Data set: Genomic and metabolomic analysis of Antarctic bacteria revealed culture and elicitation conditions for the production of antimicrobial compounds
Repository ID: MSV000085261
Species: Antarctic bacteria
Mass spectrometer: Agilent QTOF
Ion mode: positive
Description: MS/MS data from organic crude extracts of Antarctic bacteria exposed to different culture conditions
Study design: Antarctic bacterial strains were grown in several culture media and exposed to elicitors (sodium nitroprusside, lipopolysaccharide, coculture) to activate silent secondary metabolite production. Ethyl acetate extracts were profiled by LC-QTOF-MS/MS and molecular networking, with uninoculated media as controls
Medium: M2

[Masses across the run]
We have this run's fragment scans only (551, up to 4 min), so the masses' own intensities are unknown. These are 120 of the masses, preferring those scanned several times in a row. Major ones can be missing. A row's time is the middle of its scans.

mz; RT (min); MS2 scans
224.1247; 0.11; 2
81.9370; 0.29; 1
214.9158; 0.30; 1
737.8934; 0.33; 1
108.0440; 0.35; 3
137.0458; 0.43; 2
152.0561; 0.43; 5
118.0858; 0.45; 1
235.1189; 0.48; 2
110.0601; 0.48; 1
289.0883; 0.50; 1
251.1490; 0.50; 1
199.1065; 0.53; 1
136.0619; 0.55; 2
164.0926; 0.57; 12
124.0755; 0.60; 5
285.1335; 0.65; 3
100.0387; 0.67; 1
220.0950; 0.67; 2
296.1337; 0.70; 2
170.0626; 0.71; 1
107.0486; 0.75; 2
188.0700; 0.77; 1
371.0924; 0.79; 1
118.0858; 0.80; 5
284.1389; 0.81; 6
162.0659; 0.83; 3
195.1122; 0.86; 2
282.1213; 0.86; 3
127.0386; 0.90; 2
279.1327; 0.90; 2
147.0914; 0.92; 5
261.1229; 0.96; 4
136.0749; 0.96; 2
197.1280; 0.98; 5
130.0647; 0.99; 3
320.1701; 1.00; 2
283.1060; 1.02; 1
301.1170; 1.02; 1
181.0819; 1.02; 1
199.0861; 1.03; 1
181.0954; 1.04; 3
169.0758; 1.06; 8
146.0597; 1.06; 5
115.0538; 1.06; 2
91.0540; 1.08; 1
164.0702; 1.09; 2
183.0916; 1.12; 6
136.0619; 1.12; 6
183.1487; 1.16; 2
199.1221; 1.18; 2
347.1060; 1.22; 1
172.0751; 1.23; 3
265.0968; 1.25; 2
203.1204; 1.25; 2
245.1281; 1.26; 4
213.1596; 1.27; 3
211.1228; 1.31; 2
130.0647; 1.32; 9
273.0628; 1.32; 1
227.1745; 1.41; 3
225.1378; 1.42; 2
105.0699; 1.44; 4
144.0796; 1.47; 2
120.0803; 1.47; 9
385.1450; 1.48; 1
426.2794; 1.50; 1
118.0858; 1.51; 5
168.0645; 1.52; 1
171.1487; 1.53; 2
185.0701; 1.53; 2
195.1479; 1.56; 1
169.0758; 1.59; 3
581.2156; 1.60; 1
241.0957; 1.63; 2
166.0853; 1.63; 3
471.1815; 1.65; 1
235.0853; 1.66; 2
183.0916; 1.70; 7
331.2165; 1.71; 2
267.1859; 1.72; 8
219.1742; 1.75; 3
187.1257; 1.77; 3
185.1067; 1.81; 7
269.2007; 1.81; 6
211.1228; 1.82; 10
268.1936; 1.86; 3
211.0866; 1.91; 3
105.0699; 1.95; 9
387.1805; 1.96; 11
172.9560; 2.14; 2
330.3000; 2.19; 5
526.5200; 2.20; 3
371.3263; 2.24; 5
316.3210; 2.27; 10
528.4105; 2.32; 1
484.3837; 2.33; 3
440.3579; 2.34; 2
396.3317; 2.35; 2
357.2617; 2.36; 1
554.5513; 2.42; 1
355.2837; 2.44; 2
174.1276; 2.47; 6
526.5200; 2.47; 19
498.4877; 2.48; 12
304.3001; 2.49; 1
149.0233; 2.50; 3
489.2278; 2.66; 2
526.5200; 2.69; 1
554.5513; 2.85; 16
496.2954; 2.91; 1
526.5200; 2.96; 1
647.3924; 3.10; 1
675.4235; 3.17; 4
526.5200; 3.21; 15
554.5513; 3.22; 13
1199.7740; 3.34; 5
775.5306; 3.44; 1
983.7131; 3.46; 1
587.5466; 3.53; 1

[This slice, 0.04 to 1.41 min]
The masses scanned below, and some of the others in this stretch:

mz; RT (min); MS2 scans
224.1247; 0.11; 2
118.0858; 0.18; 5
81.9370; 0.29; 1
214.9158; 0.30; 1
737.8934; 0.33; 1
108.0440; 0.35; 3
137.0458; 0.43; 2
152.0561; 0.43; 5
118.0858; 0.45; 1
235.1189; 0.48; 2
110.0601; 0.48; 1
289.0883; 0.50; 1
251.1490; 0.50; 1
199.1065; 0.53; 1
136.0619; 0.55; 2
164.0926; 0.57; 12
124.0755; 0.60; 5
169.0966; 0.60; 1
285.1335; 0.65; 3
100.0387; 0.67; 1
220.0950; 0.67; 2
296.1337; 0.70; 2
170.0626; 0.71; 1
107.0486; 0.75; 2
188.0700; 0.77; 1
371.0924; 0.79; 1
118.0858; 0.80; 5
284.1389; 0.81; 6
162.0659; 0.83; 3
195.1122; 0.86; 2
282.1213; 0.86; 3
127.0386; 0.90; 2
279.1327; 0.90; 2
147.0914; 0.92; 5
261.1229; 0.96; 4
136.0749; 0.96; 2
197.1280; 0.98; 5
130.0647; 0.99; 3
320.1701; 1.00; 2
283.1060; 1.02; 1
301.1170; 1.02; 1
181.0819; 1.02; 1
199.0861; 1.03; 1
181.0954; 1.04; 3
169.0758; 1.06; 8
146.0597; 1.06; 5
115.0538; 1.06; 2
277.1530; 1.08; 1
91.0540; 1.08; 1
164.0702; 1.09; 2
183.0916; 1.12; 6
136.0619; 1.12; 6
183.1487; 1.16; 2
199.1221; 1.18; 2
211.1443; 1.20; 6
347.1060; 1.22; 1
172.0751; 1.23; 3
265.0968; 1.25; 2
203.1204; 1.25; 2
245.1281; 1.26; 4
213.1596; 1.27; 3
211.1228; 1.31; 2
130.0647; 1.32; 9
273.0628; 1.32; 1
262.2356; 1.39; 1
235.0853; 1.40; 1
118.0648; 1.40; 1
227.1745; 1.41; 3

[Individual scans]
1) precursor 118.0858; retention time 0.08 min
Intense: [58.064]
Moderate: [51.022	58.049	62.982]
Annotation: Ion formula C5H12NO2+; adduct and structure open. (p = 0.99).
Annotated peaks:
  58.064 = C3H8N+
  51.022 = C4H3+

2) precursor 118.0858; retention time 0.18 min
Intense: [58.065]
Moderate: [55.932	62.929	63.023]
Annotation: Ion formula C5H12NO2+; adduct and structure open. (p = 0.97). Likely class: Carboxylic acids and derivatives.
Annotated peaks:
  58.065 = C3H8N+

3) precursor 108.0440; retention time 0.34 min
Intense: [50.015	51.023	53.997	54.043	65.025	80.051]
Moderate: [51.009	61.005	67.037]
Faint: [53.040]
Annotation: Ion formula C6H6NO+; adduct and structure open. (p = 1.00).
Annotated peaks:
  80.051 = C5H6N+
  53.997 = C2NO+
  51.023 = C4H3+

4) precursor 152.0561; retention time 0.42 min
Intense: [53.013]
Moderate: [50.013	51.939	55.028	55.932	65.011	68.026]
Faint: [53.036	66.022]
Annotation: Ion formula C5H6N5O+; adduct and structure open. (p = 0.96).
Annotated peaks:
  55.028 = C2H3N2+
  53.013 = C2HN2+

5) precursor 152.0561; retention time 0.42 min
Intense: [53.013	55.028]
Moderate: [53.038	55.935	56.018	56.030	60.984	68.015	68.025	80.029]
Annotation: Ion formula C5H6N5O+; adduct and structure open. (p = 1.00).
Annotated peaks:
  55.028 = C2H3N2+
  53.013 = C2HN2+

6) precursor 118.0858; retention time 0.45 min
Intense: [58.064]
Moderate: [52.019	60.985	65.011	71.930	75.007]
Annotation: Ion formula C5H12NO2+; adduct and structure open. (p = 0.97). Likely class: Carboxylic acids and derivatives.
Annotated peaks:
  58.064 = C3H8N+
  52.019 = C3H2N+

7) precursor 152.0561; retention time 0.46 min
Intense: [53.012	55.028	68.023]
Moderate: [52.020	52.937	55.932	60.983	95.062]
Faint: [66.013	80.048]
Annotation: Ion formula C5H6N5O+; adduct and structure open. (p = 1.00).
Annotated peaks:
  55.028 = C2H3N2+
  53.012 = C2HN2+

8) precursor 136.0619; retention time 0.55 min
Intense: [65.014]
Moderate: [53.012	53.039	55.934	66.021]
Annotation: Ion formula C5H6N5+; adduct and structure open. (p = 1.00).
Annotated peaks:
  65.014 = C3HN2+
  53.012 = C2HN2+

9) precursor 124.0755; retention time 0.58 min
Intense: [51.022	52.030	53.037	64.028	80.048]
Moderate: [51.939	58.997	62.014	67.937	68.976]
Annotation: C7H10NO+; most likely C7H9NO as [M+H]+. No structure assigned. (p = 0.91).
Annotated peaks:
  80.048 = C5H6N+
  53.037 = C4H5+
  51.022 = C4H3+

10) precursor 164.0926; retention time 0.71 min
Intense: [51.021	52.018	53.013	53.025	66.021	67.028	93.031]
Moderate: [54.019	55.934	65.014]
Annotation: C7H10N5+; most likely C7H9N5 as [M+H]+. No structure assigned. (p = 0.94).
Possible structures for C7H9N5 [M+H]+ (probability):
  26% 6-dimethylaminopurine, CN(C)c1ncnc2nc[nH]c12
  6% N,N-dimethylpurin-4-amine, CN(C)C12N=CN=CC1=NC=N2
  68% something else
Annotated peaks:
  67.028 = C3H3N2+
  65.014 = C3HN2+
  53.013 = C2HN2+
  52.018 = C3H2N+

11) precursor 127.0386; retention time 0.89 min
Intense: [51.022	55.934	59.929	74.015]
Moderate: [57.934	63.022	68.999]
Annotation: Ion formula C6H7O3+; adduct and structure open. (p = 1.00).
Annotated peaks:
  63.022 = C5H3+
  51.022 = C4H3+

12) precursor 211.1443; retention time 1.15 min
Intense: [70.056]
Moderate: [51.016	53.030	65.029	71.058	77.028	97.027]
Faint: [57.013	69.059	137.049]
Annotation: Tentative composition C11H19N2O2+. A better scan would help confirm this. Much of the strong signal is not assigned to this ion.

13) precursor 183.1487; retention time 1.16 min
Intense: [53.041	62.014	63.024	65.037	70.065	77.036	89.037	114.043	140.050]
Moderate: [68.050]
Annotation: C10H19N2O+; most likely C10H18N2O as [M+H]+. No structure assigned. A better scan would help confirm this. (p = 0.75).
Annotated peaks:
  89.037 = C7H5+
  70.065 = C4H8N+
  68.050 = C4H6N+
  65.037 = C5H5+
  63.024 = C5H3+

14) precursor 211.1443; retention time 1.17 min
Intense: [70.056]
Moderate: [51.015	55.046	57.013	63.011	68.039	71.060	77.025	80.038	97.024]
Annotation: Tentative composition C11H19N2O2+. A better scan would help confirm this. Much of the strong signal is not assigned to this ion.

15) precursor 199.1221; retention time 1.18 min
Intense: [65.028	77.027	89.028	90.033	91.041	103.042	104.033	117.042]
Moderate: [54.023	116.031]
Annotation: C13H15N2+; most likely C13H14N2 as [M+H]+. No structure assigned. A better scan would help confirm this. (p = 0.77).
Annotated peaks:
  90.033 = C6H4N+

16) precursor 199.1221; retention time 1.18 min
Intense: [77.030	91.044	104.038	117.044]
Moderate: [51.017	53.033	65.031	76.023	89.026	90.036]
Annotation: Ion formula C13H15N2+; adduct and structure open. A better scan would help confirm this. Much of the strong signal is not assigned to this ion.

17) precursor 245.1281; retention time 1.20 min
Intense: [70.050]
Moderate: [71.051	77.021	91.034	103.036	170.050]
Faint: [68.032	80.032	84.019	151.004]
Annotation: Tentative composition C14H17N2O2+. A better scan would help confirm this. Much of the strong signal is not assigned to this ion.

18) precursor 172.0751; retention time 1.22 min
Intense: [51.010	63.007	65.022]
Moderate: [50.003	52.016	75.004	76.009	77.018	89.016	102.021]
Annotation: Ion formula C11H10NO+; adduct and structure open. A better scan would help confirm this. Much of the strong signal is not assigned to this ion.

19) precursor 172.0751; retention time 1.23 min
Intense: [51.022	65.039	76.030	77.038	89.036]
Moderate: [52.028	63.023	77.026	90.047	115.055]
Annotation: Tentative composition C11H10NO+. (p = 0.53).
Annotated peaks:
  115.055 = C9H7+
  77.038 = C6H5+
  65.039 = C5H5+
  63.023 = C5H3+
  51.022 = C4H3+

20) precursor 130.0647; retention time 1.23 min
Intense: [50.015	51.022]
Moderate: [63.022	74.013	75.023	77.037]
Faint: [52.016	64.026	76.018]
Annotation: [M+H]+, C9H7N, c1ccc2ncccc2c1, Quinoline [level 2]. Belongs to Quinolines and derivatives.
Annotated peaks:
  77.037 = C6H5+ phenyl
  63.022 = C5H3+
  51.022 = C4H3+

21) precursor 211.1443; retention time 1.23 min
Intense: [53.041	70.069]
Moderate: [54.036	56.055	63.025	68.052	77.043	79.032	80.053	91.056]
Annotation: Tentative composition C11H19N2O2+. Much of the strong signal is not assigned to this ion.

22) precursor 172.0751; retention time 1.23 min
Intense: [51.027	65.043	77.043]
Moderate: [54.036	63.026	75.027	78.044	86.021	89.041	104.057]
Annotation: Ion formula C11H10NO+; adduct and structure open. A better scan would help confirm this. Much of the strong signal is not assigned to this ion.

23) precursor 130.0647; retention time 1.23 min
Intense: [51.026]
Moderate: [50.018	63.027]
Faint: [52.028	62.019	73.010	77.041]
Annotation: Ion formula C9H8N+; adduct and structure open. A better scan would help confirm this. Much of the strong signal is not assigned to this ion.

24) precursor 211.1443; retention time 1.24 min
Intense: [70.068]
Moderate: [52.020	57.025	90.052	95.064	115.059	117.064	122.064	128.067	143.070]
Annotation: Ion formula C11H19N2O2+; adduct and structure open. A better scan would help confirm this. Much of the strong signal is not assigned to this ion.

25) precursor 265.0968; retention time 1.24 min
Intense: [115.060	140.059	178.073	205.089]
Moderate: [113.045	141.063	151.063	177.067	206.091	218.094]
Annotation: Tentative composition C16H13N2O2+. A better scan would help confirm this.

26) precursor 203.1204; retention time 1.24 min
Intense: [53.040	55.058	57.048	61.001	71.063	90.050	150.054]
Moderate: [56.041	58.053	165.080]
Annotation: By mass alone: 53.040 C4H5+.

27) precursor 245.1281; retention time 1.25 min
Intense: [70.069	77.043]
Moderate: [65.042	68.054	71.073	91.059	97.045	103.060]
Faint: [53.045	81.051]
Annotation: C14H17N2O2+; most likely C14H16N2O2 as [M+H]+. No structure assigned. Much of the strong signal is not assigned to this ion.

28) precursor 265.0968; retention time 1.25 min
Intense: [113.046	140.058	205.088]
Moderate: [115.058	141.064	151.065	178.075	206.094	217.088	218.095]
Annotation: C16H13N2O2+; most likely C16H12N2O2 as [M+H]+. No structure assigned. A better scan would help confirm this. (p = 0.79).
Possible structures for C16H12N2O2 [M+H]+ (probability):
  17% Perlolyrine, OCc1ccc(-c2nccc3c2[nH]c2ccccc23)o1
  83% something else

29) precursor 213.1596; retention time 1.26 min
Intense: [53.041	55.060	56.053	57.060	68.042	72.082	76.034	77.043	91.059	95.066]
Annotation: Ion formula C11H21N2O2+; adduct and structure open. A better scan would help confirm this. Much of the strong signal is not assigned to this ion.

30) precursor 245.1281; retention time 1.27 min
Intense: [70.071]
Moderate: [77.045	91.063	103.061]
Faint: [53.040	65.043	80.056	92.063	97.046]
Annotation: C14H17N2O2+; most likely C14H16N2O2 as [M+H]+. No structure assigned. Much of the strong signal is not assigned to this ion.

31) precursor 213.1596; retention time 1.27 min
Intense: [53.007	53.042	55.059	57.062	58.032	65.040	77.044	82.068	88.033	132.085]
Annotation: Tentative composition C11H21N2O2+. A better scan would help confirm this. Much of the strong signal is not assigned to this ion.

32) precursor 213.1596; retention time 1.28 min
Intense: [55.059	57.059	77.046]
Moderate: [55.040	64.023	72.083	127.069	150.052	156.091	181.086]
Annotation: Tentative composition C11H21N2O2+. A better scan would help confirm this. Much of the strong signal is not assigned to this ion.

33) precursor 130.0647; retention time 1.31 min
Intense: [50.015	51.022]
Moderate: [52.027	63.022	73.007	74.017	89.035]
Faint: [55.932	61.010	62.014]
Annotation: Quinoline, C9H7N, [M+H]+, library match (level 2). SMILES c1ccc2ncccc2c1 A positional isomer or stereoisomer could give the same spectrum.
Annotated peaks:
  63.022 = C5H3+
  51.022 = C4H3+

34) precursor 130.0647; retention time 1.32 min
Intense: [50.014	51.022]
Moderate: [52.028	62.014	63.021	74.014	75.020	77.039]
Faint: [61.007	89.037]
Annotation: Level 2: Quinoline | C9H7N | [M+H]+ | c1ccc2ncccc2c1 Stereochemistry is not determined. Belongs to Quinolines and derivatives.
Annotated peaks:
  77.039 = C6H5+ phenyl
  51.022 = C4H3+

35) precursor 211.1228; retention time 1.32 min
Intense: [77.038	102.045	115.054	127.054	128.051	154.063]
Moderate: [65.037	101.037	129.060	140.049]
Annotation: C14H15N2+; most likely C14H14N2 as [M+H]+. No structure assigned. (p = 0.94).
Possible structures for C14H14N2 [M+H]+ (probability):
  41% 1-propyl-9H-pyrido[3,4-b]indole, CCCc1nccc2c1[nH]c1ccccc12
  59% something else
Annotated peaks:
  154.063 = C11H8N+
  140.049 = C10H6N+
  128.051 = C9H6N+
  127.054 = C10H7+
  115.054 = C9H7+
  77.038 = C6H5+
  65.037 = C5H5+

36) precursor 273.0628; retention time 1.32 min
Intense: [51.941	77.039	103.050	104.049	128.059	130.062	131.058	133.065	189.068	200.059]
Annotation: Tentative composition C15H10N2NaO2+.

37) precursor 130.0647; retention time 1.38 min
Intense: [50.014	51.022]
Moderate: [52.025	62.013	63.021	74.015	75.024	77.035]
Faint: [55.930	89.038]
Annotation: Level 2: Quinoline | C9H7N | [M+H]+ | c1ccc2ncccc2c1 Isomers are not excluded. Class: Organoheterocyclic compounds > Quinolines and derivatives.
Annotated peaks:
  63.021 = C5H3+
  51.022 = C4H3+

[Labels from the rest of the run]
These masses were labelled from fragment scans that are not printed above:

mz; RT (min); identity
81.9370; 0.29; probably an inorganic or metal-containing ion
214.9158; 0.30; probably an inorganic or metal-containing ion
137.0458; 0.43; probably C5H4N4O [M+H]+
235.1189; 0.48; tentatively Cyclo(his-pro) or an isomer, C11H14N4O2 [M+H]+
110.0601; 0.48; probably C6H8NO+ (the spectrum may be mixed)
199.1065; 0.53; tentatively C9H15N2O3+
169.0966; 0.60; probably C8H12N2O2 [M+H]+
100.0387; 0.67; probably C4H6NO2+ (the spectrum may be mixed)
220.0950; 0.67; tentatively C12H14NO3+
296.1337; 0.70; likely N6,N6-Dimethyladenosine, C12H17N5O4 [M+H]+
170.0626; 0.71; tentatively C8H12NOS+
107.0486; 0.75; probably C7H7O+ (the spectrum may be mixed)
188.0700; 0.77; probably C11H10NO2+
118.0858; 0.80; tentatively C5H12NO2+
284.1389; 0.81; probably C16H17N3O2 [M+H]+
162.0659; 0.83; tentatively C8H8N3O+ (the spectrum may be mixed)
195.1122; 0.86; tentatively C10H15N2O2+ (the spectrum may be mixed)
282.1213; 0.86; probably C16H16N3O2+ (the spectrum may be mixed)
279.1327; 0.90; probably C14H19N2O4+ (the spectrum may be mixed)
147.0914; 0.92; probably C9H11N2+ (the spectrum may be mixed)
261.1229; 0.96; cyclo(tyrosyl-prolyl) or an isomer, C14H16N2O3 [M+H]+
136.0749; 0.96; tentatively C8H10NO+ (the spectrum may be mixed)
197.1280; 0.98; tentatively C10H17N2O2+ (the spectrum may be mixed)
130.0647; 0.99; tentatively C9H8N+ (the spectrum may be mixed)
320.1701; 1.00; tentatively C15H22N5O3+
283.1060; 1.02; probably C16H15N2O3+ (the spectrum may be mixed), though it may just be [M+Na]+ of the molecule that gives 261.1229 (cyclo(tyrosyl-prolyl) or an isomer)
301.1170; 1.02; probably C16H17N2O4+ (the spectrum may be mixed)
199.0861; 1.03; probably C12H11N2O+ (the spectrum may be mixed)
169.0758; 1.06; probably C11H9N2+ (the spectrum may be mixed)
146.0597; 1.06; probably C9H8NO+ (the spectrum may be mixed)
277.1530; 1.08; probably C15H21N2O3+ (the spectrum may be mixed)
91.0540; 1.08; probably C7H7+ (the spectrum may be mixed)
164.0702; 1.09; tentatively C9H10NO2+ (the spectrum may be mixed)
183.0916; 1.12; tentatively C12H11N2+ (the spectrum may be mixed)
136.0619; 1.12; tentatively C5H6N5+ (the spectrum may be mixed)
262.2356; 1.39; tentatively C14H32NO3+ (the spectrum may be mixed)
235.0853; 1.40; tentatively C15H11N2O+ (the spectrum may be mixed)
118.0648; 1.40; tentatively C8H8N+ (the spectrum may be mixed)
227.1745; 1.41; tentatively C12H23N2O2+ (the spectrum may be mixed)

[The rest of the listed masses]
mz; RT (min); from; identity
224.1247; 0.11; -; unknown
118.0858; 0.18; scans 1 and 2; C5H12NO2+
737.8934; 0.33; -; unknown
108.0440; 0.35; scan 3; C6H6NO+
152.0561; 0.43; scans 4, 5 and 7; C5H6N5O+
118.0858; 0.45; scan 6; C5H12NO2+
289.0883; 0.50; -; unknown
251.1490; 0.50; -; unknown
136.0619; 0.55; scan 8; C5H6N5+
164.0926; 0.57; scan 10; probably C7H9N5 [M+H]+
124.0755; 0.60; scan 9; probably C7H9NO [M+H]+
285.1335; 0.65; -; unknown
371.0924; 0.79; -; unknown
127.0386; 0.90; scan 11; C6H7O3+
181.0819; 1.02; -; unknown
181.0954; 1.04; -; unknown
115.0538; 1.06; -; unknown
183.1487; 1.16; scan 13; probably C10H18N2O [M+H]+
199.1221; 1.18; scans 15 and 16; probably C13H14N2 [M+H]+
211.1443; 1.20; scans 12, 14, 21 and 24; tentatively C11H19N2O2+ (the spectrum may be mixed)
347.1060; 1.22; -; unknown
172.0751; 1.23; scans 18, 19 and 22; probably C11H10NO+ (the spectrum may be mixed)
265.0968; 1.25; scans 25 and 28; probably C16H12N2O2 [M+H]+
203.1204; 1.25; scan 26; unknown
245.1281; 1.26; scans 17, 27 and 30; probably C14H16N2O2 [M+H]+ (the spectrum may be mixed)
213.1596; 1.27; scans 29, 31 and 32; probably C11H21N2O2+ (the spectrum may be mixed)
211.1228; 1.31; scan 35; probably C14H14N2 [M+H]+
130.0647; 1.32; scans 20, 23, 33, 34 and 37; putatively Quinoline, C9H7N [M+H]+
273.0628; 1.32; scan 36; tentatively C15H10N2NaO2+